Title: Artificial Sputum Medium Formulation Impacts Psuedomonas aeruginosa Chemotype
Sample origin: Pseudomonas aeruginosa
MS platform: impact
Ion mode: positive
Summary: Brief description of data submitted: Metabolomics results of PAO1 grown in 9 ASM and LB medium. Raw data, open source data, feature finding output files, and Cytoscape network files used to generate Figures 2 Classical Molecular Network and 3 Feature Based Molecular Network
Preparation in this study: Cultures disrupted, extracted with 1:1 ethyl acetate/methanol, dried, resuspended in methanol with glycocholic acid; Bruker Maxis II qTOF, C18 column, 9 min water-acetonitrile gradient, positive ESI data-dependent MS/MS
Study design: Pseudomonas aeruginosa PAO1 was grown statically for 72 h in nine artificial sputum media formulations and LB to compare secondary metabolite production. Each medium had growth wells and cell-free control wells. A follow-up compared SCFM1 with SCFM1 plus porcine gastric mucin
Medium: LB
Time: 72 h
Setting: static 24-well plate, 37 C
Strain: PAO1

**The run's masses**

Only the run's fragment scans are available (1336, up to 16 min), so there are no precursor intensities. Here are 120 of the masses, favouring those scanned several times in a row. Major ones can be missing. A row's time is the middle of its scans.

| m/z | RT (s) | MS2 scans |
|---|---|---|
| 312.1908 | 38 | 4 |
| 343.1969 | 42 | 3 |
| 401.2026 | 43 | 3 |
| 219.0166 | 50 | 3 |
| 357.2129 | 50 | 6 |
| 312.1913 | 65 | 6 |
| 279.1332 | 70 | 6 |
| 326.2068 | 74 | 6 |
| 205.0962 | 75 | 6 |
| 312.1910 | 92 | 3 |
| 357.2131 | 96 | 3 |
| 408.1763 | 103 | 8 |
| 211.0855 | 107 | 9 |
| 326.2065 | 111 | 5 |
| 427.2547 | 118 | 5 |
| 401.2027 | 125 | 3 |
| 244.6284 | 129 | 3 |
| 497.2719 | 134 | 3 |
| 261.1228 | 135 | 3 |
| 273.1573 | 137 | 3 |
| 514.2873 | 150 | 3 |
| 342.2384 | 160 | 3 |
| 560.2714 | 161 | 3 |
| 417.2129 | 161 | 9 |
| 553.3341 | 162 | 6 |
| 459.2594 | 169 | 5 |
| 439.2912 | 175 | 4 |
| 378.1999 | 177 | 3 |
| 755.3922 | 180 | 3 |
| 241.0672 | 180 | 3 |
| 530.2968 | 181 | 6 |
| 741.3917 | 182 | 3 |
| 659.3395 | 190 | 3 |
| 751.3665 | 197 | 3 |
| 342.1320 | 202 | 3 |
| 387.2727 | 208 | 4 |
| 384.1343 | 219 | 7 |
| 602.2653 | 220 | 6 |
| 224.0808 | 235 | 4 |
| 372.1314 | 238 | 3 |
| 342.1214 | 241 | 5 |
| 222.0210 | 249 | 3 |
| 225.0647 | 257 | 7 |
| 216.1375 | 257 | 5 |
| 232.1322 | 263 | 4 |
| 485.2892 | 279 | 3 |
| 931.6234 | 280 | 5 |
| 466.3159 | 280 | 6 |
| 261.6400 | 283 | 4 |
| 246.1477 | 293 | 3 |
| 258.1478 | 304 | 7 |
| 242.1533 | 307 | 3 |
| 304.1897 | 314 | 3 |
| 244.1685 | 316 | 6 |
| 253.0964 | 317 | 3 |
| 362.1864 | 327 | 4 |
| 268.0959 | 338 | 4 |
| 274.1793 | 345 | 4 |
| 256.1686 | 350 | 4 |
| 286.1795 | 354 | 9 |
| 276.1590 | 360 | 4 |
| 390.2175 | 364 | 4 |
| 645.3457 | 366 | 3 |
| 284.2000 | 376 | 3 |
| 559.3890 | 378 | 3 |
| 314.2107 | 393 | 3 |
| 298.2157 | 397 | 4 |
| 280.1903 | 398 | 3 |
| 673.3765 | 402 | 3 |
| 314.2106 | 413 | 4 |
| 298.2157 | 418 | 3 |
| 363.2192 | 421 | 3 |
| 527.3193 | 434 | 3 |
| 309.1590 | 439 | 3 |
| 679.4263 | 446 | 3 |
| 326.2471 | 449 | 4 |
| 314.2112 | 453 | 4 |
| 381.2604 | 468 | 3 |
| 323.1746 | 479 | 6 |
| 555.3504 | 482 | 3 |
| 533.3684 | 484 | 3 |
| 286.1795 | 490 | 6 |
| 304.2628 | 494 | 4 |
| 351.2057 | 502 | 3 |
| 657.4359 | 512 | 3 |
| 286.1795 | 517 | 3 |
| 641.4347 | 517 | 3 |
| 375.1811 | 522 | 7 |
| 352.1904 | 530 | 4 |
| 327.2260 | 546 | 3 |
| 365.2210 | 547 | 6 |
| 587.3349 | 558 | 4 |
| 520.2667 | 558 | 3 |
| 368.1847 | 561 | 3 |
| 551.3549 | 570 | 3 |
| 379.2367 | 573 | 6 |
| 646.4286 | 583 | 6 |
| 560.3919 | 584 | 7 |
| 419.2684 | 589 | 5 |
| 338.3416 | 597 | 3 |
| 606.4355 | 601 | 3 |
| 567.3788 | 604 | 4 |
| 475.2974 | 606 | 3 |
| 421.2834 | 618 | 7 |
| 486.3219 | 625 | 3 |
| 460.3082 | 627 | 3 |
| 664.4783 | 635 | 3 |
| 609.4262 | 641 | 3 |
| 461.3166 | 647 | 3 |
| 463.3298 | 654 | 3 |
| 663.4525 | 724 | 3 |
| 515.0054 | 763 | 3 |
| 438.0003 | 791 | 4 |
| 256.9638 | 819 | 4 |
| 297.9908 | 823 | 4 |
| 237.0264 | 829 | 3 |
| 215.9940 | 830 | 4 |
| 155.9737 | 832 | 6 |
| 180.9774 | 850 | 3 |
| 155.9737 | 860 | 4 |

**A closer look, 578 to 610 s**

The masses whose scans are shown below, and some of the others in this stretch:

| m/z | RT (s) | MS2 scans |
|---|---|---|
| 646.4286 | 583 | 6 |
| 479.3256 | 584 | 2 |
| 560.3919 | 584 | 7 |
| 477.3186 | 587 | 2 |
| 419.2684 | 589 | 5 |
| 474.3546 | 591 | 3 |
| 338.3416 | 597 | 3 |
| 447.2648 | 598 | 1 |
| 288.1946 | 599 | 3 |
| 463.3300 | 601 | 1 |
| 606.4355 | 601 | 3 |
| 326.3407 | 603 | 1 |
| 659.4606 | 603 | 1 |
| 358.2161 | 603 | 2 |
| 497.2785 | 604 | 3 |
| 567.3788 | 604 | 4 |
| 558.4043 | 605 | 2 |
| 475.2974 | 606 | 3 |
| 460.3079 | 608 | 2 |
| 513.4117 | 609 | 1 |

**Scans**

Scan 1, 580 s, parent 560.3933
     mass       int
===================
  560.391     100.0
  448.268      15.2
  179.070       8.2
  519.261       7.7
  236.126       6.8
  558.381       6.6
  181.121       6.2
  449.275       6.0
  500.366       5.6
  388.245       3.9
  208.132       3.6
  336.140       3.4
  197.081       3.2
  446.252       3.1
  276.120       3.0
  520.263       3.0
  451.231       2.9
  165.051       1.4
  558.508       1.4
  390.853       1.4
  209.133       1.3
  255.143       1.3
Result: Tentative composition C33H54NO6+. A better scan would help confirm this. (p = 0.77).
Peaks: 179.070: C10H11O3+ | 181.121: C11H17O2+ | 197.081: C10H13O4+ | 208.132: C12H18NO2+ | 236.126: C13H18NO3+ | 388.245: C23H34NO4+ | 446.252: C25H36NO6+ | 448.268: C25H38NO6+ | 449.275: C25H39NO6+• | 560.391: C33H54NO6+ (precursor)

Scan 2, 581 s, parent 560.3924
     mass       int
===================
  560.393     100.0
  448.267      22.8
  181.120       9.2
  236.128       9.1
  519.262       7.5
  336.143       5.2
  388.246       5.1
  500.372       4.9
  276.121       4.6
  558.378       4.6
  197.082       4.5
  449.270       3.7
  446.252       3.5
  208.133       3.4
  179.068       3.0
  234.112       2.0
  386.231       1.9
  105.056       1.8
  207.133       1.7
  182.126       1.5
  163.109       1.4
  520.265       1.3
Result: Tentative composition C33H54NO6+. A better scan would help confirm this. (p = 0.76).
Peaks: 197.082: C13H11NO+• | 208.133: C12H18NO2+ | 234.112: C13H16NO3+ | 236.128: C13H18NO3+ | 276.121: C15H18NO4+ | 336.143: C17H22NO6+ | 386.231: C23H32NO4+ | 388.246: C23H34NO4+ | 446.252: C25H36NO6+ | 448.267: C25H38NO6+ | 500.372: C31H50NO4+ (C2H4O2 lost) | 560.393: C33H54NO6+ (precursor)

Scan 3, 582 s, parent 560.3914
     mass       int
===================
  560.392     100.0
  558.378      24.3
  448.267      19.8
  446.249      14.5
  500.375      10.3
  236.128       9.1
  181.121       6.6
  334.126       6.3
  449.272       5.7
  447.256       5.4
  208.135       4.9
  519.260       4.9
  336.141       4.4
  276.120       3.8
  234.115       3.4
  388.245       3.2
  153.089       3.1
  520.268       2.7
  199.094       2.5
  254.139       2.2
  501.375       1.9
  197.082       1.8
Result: Ion C31H55NNaO6+, likely [M+Na]+ of C31H55NO6; structure open. A better scan would help confirm this. (p = 0.78).
Peaks: 153.089: C7H14NaO2+ | 181.121: C11H17O2+ | 199.094: C8H16NaO4+ | 236.128: C13H18NO3+ | 254.139: C13H20NO4+ | 276.120: C13H19NNaO4+ | 334.126: C15H21NNaO6+ | 336.141: C15H23NNaO6+ | 388.245: C21H35NNaO4+ | 446.249: C23H37NNaO6+ | 447.256: C23H38NNaO6+• | 448.267: C23H39NNaO6+ | 500.375: C31H50NO4+ | 560.392: C31H55NNaO6+ (precursor)

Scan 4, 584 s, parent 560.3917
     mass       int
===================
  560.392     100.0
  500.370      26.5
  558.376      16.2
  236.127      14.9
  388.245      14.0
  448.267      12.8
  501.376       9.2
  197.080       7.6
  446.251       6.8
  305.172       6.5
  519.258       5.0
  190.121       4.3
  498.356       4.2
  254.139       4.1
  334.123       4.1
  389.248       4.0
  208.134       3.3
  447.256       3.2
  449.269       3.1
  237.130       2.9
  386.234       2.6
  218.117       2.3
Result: Ion C31H55NNaO6+, likely [M+Na]+ of C31H55NO6; structure open. (p = 0.83).
Peaks: 197.080: C10H13O4+ | 208.134: C12H18NO2+ | 218.117: C13H16NO2+ | 236.127: C13H18NO3+ | 254.139: C13H20NO4+ | 305.172: C16H26NaO4+ | 334.123: C15H21NNaO6+ | 388.245: C21H35NNaO4+ | 446.251: C23H37NNaO6+ | 448.267: C23H39NNaO6+ | 500.370: C29H51NNaO4+ (C2H4O2 lost) | 560.392: C31H55NNaO6+ (precursor)

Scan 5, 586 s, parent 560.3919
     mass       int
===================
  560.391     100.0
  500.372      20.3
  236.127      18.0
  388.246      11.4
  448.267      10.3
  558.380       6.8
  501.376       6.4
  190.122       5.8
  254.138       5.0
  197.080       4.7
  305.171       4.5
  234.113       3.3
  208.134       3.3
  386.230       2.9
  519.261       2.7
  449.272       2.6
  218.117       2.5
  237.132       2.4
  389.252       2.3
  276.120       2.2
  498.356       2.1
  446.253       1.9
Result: Ion C31H55NNaO6+, likely [M+Na]+ of C31H55NO6; structure open. (p = 0.83).
Peaks: 190.122: C12H16NO+ | 197.080: C10H13O4+ | 208.134: C12H18NO2+ | 218.117: C13H16NO2+ | 234.113: C13H16NO3+ | 236.127: C13H18NO3+ | 254.138: C13H20NO4+ | 276.120: C13H19NNaO4+ | 305.171: C16H26NaO4+ | 386.230: C21H33NNaO4+ | 388.246: C21H35NNaO4+ | 448.267: C23H39NNaO6+ | 560.391: C31H55NNaO6+ (precursor)

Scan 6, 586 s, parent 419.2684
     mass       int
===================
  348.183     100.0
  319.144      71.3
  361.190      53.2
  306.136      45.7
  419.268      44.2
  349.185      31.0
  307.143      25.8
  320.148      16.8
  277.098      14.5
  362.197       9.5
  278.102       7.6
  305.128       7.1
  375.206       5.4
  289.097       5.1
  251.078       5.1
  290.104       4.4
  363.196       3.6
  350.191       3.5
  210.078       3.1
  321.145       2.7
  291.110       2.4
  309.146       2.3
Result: Ion C27H35N2O2+, likely [M+H]+ of C27H34N2O2; structure open. (p = 0.98).
Peaks: 305.128: C19H17N2O2+ | 306.136: C19H18N2O2+• | 307.143: C19H19N2O2+ | 319.144: C20H19N2O2+ | 348.183: C22H24N2O2+• | 361.190: C23H25N2O2+ (C4H10 lost) | 375.206: C24H27N2O2+ (C3H8 lost) | 419.268: C27H35N2O2+ (precursor)

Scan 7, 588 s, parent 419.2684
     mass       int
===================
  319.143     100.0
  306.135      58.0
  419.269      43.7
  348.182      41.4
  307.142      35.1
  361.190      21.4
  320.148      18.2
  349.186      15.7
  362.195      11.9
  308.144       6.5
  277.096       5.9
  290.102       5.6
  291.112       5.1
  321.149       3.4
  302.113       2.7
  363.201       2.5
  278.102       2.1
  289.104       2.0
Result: Ion C27H35N2O2+, likely [M+H]+ of C27H34N2O2; structure open. (p = 0.99).
Peaks: 277.096: C17H13N2O2+ | 291.112: C18H15N2O2+ | 306.135: C19H18N2O2+• | 307.142: C19H19N2O2+ | 319.143: C20H19N2O2+ | 348.182: C22H24N2O2+• | 361.190: C23H25N2O2+ (C4H10 lost) | 362.195: C23H26N2O2+• | 419.269: C27H35N2O2+ (precursor)

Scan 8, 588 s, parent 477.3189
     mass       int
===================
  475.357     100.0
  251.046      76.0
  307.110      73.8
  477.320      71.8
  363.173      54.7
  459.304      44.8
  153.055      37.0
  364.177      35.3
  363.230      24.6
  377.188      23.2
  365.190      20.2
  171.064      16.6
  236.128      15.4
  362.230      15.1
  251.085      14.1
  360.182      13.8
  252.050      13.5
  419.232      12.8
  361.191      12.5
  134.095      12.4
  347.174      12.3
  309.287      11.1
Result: Tentative composition C26H46NaO6+. A better scan would help confirm this. Some main peaks are unassigned, so the spectrum may be mixed.

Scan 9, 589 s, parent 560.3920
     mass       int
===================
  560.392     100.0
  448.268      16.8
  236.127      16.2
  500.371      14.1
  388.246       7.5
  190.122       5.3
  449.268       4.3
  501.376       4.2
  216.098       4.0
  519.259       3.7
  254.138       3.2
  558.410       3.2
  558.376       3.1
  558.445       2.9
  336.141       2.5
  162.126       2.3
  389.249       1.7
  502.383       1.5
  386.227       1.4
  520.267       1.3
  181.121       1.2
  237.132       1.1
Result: Ion C31H55NNaO6+, likely [M+Na]+ of C31H55NO6; structure open. (p = 0.80).
Peaks: 162.126: C9H17NNa+ | 181.121: C11H17O2+ | 190.122: C12H16NO+ | 216.098: C11H15NNaO2+ | 236.127: C13H18NO3+ | 254.138: C13H20NO4+ | 336.141: C15H23NNaO6+ | 386.227: C21H33NNaO4+ | 388.246: C21H35NNaO4+ | 448.268: C23H39NNaO6+ | 500.371: C29H51NNaO4+ (C2H4O2 lost) | 502.383: C29H53NNaO4+ (C2H2O2 lost) | 560.392: C31H55NNaO6+ (precursor)

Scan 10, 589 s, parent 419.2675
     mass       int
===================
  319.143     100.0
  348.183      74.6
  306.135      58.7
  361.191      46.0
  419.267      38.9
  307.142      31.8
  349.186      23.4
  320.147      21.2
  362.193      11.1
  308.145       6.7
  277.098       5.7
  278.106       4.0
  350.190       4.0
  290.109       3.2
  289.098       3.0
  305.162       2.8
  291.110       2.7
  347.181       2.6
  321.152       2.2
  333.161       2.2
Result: Ion C27H35N2O2+, likely [M+H]+ of C27H34N2O2; structure open. (p = 0.99).
Peaks: 277.098: C17H13N2O2+ | 306.135: C19H18N2O2+• | 307.142: C19H19N2O2+ | 319.143: C20H19N2O2+ | 348.183: C22H24N2O2+• | 361.191: C23H25N2O2+ (C4H10 lost) | 419.267: C27H35N2O2+ (precursor)

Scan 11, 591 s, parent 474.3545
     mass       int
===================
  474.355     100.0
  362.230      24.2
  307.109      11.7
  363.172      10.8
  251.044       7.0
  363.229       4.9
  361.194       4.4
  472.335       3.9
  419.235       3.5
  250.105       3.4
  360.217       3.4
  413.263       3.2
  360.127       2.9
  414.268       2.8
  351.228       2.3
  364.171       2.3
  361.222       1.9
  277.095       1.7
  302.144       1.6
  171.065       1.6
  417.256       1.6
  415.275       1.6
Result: Tentative composition C29H48NO4+.

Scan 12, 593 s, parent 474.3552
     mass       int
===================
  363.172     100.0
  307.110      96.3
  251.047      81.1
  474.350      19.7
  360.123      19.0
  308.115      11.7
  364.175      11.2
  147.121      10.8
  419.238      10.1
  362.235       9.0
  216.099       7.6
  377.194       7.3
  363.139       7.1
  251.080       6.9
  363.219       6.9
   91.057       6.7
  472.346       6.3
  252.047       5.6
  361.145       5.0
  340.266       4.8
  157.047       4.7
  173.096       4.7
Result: Tentative composition C29H48NO4+. A better scan would help confirm this. Some main peaks are unassigned, so the spectrum may be mixed.

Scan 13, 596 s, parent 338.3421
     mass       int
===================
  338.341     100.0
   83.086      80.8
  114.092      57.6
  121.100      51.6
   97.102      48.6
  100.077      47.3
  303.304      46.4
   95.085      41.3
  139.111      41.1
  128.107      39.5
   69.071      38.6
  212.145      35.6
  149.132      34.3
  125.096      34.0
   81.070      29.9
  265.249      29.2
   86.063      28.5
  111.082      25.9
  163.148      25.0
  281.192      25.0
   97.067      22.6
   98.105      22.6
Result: Ion formula C22H44NO+; adduct and structure open. (p = 0.99). Likely class: Fatty Acyls.
Peaks: 81.070: C6H9+ | 95.085: C7H11+ | 97.102: C7H13+ | 114.092: C6H12NO+ | 121.100: C9H13+ | 125.096: C8H13O+ | 128.107: C7H14NO+ | 139.111: C9H15O+ | 149.132: C11H17+ | 163.148: C12H19+ | 303.304: C22H39+ (H2O + NH3 lost) | 338.341: C22H44NO+ (precursor)

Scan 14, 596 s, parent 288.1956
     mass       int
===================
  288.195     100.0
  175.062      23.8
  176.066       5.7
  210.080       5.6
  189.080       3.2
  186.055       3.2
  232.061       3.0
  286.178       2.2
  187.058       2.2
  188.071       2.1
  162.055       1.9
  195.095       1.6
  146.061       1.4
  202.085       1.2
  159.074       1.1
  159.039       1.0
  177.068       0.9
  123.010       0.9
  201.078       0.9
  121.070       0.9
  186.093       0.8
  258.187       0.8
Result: Ion formula C18H26NO2+; adduct and structure open. (p = 0.97). Likely class: Quinolines and derivatives.
Peaks: 162.055: C9H8NO2+ | 175.062: C10H9NO2+• | 188.071: C11H10NO2+ | 202.085: C12H12NO2+ (C6H14 lost) | 288.195: C18H26NO2+ (precursor)

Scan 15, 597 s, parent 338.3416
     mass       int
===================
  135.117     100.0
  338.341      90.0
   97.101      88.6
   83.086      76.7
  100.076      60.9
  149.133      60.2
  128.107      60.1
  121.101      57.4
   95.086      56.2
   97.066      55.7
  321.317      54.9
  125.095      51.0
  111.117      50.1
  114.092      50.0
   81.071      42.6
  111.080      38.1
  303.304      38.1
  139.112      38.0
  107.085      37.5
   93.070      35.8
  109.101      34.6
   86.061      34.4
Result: Ion C22H44NO+, likely [M+H]+ of C22H43NO; structure open. (p = 0.96). Likely class: Fatty Acyls.
Peaks: 83.086: C6H11+ | 86.061: C4H8NO+ | 93.070: C7H9+ | 95.086: C7H11+ | 97.101: C7H13+ | 100.076: C5H10NO+ | 107.085: C8H11+ | 109.101: C8H13+ | 111.080: C7H11O+ | 111.117: C8H15+ | 114.092: C6H12NO+ | 121.101: C9H13+ | 125.095: C8H13O+ | 128.107: C7H14NO+ | 135.117: C10H15+ | 139.112: C9H15O+ | 149.133: C11H17+ | 303.304: C22H39+ (H2O + NH3 lost) | 338.341: C22H44NO+ (precursor)

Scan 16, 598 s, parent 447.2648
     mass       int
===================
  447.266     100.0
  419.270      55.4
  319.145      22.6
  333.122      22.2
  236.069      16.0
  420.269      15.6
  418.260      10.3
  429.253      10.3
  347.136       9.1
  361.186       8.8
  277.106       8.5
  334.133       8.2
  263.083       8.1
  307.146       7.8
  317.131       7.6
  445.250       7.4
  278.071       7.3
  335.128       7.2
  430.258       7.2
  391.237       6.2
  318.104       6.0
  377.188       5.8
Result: Candidate ion formulas, none certain: C26H40O4P+, score 0.36. Neutral losses: H2O to 429.253, CO to 419.270.

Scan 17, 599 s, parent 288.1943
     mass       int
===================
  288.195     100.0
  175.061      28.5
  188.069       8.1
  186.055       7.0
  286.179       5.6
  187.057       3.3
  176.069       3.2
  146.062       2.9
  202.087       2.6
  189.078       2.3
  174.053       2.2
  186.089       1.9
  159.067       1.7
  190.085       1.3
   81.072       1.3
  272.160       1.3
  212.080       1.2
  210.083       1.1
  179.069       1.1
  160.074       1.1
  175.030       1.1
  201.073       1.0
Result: Ion formula C18H26NO2+; adduct and structure open. (p = 1.00). Likely class: Quinolines and derivatives.
Peaks: 174.053: C10H8NO2+ | 175.061: C10H9NO2+• | 188.069: C11H10NO2+ | 190.085: C11H12NO2+ (C7H14 lost) | 288.195: C18H26NO2+ (precursor)

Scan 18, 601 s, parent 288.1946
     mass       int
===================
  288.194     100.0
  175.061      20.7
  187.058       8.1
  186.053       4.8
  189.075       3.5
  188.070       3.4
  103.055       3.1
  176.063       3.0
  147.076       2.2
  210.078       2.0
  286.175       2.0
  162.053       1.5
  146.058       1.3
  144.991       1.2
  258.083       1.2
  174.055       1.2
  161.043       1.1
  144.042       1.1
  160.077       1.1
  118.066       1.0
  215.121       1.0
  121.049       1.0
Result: Ion formula C18H26NO2+; adduct and structure open. (p = 0.95). Likely class: Quinolines and derivatives. A better scan would help confirm this.
Peaks: 103.055: C8H7+ | 118.066: C8H8N+ | 174.055: C10H8NO2+ | 175.061: C10H9NO2+• | 188.070: C11H10NO2+ | 288.194: C18H26NO2+ (precursor)

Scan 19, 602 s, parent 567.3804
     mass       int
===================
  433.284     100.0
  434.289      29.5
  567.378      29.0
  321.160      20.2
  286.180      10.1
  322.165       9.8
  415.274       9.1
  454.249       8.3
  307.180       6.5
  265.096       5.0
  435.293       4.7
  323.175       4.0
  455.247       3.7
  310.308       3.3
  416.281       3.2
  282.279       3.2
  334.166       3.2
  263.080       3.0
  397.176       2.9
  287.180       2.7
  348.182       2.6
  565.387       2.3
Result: Ion C34H51N2O5+, likely [M+H]+ of C34H50N2O5; structure open. (p = 0.81).
Peaks: 265.096: C16H13N2O2+ | 286.180: C18H24NO2+ | 307.180: C20H23N2O+ | 321.160: C20H21N2O2+ | 323.175: C20H23N2O2+ | 433.284: C28H37N2O2+ | 567.378: C34H51N2O5+ (precursor)

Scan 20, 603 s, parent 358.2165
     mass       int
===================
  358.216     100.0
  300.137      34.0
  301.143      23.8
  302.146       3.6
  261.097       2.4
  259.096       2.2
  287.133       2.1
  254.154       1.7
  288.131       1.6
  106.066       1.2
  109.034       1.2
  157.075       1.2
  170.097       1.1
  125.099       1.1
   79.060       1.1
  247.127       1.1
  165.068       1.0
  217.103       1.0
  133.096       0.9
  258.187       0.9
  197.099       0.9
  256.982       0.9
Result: Ion C25H28NO+, likely [M+H]+ of C25H27NO; structure open. (p = 0.72).
Peaks: 254.154: C17H20NO+ | 300.137: C21H18NO+ (C4H10 lost) | 301.143: C21H19NO+• | 358.216: C25H28NO+ (precursor)

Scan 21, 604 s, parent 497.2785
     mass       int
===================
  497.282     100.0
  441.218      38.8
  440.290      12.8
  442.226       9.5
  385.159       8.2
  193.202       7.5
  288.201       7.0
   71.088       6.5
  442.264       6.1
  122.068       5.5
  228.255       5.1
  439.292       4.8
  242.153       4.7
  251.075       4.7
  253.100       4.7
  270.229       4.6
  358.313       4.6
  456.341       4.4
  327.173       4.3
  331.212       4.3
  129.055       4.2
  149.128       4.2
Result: Tentatively Cc1c(C)c(S(=O)(=O)NC(N)=NCCCC(N)C(=O)OC(C)(C)C)c(C)c2c1OC(C)(C)CC2 (C24H40N4O5S, [M+H]+). A better scan would help confirm this. (p = 0.51).
Peaks: 129.055: C6H9O3+ | 149.128: C6H17N2O2+ | 242.153: C16H20NO+ | 327.173: C16H27N2O3S+ | 331.212: C18H27N4O2+ | 439.292: C22H39N4O5+ (C2H2S lost) | 441.218: C20H33N4O5S+ (C4H8 lost) | 442.226: C20H34N4O5S+• | 442.264: C23H40NO5S+ (CHN3 lost) | 497.282: C24H41N4O5S+ (precursor)
Possible structures for C24H40N4O5S [M+H]+ (probability): Cc1c(C)c(S(=O)(=O)NC(N)=NCCCC(N)C(=O)OC(C)(C)C)c(C)c2c1OC(C)(C)CC2 (0.51) | Cc1c(C)c(S(=O)(=O)NC(N)=NCCCCNC(=O)OC(C)(C)C)c(C)c2c1OC(C)(C)CC2 (0.04) | none of these (0.45)

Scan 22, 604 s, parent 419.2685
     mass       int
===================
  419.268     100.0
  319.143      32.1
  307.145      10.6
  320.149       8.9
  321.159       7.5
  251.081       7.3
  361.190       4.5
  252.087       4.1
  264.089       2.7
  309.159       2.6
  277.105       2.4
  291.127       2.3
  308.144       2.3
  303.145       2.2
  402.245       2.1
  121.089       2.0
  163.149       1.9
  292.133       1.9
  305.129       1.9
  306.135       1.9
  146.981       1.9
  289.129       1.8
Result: Tentative composition C27H35N2O2+. (p = 0.81).
Peaks: 163.149: C12H19+ | 251.081: C15H11N2O2+ | 252.087: C15H12N2O2+• | 292.133: C19H18NO2+ | 305.129: C19H17N2O2+ | 307.145: C19H19N2O2+ | 309.159: C19H21N2O2+ | 319.143: C20H19N2O2+ | 321.159: C20H21N2O2+ (C7H14 lost) | 361.190: C23H25N2O2+ (C4H10 lost) | 419.268: C27H35N2O2+ (precursor)

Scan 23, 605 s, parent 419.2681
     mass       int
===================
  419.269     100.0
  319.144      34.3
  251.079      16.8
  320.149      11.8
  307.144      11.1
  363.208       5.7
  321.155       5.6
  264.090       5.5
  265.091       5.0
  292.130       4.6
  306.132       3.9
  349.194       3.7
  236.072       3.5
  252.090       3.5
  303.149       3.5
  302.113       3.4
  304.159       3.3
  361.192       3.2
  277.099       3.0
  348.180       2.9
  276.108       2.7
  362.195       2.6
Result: Ion C27H35N2O2+, likely [M+H]+ of C27H34N2O2; structure open. (p = 0.94). Likely class: Anthracenes.
Peaks: 236.072: C15H10NO2+ | 252.090: C15H12N2O2+• | 264.090: C16H12N2O2+• | 303.149: C20H19N2O+ | 307.144: C19H19N2O2+ | 319.144: C20H19N2O2+ | 361.192: C23H25N2O2+ (C4H10 lost) | 363.208: C23H27N2O2+ (C4H8 lost) | 419.269: C27H35N2O2+ (precursor)

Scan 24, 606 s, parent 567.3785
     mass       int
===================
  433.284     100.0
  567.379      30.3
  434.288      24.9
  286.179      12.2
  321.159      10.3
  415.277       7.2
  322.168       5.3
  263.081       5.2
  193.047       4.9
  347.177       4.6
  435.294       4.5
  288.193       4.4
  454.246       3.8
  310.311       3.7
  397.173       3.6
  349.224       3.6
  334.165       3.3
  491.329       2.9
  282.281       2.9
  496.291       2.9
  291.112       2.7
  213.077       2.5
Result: Ion C34H51N2O5+, likely [M+H]+ of C34H50N2O5; structure open. (p = 0.81).
Peaks: 263.081: C16H11N2O2+ | 286.179: C18H24NO2+ | 321.159: C20H21N2O2+ | 433.284: C28H37N2O2+ | 567.379: C34H51N2O5+ (precursor)

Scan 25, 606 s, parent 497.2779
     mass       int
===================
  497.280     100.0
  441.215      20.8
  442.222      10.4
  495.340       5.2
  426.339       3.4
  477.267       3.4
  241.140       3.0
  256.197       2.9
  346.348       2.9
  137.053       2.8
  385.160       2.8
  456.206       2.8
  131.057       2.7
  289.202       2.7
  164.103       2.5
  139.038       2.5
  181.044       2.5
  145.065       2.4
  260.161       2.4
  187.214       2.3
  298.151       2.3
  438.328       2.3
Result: Tentatively Cc1c(C)c(S(=O)(=O)NC(N)=NCCCC(N)C(=O)OC(C)(C)C)c(C)c2c1OC(C)(C)CC2 (C24H40N4O5S, [M+H]+). A better scan would help confirm this. (p = 0.64).
Peaks: 139.038: C7H7O3+ | 145.065: C10H9O+ | 164.103: C5H14N3O3+ | 298.151: C14H22N2O5+• | 441.215: C20H33N4O5S+ (C4H8 lost) | 442.222: C20H34N4O5S+• | 497.280: C24H41N4O5S+ (precursor)
Possible structures for C24H40N4O5S [M+H]+ (probability): Cc1c(C)c(S(=O)(=O)NC(N)=NCCCC(N)C(=O)OC(C)(C)C)c(C)c2c1OC(C)(C)CC2 (0.64) | none of these (0.36)

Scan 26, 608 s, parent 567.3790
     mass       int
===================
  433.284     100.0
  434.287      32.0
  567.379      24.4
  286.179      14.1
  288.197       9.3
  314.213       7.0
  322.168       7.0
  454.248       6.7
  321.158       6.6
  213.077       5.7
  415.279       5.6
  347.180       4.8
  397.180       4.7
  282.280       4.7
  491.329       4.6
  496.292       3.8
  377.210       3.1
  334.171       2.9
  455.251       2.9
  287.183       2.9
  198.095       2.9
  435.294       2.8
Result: Ion C34H51N2O5+, likely [M+H]+ of C34H50N2O5; structure open. (p = 0.80).
Peaks: 282.280: C18H36NO+ | 286.179: C18H24NO2+ | 288.197: C18H26NO2+ | 314.213: C20H28NO2+ | 321.158: C20H21N2O2+ | 433.284: C28H37N2O2+ | 567.379: C34H51N2O5+ (precursor)

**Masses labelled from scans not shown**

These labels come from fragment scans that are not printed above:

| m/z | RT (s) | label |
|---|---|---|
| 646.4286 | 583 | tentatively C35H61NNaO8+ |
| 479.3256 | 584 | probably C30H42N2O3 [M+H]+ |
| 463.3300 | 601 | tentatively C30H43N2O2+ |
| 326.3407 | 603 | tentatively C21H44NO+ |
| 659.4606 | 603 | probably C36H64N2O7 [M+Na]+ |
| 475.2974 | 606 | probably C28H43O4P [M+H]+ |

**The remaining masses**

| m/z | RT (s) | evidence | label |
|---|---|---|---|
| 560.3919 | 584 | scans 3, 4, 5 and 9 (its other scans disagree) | probably C31H55NO6 [M+Na]+ |
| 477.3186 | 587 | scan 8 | tentatively C26H46NaO6+ (the spectrum may be mixed) |
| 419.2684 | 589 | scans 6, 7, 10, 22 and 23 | probably C27H34N2O2 [M+H]+ |
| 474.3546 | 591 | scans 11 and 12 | tentatively C29H48NO4+ |
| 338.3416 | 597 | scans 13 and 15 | probably C22H43NO [M+H]+ |
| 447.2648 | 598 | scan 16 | unknown |
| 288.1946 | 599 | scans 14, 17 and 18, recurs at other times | C18H26NO2+ (perhaps background, or a peak's tail) |
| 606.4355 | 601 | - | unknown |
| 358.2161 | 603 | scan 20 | probably C25H27NO [M+H]+ |
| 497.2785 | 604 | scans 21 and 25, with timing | tentatively Cc1c(C)c(S(=O)(=O)NC(N)=NCCCC(N)C(=O)OC(C)(C)C)c(C)c2c1OC(C)(C)CC2, C24H40N4O5S [M+H]+, though it may just be [M+Na]+ of the molecule that gives 475.2974 (C28H43O4P) |
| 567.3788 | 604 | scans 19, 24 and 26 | probably C34H50N2O5 [M+H]+ |
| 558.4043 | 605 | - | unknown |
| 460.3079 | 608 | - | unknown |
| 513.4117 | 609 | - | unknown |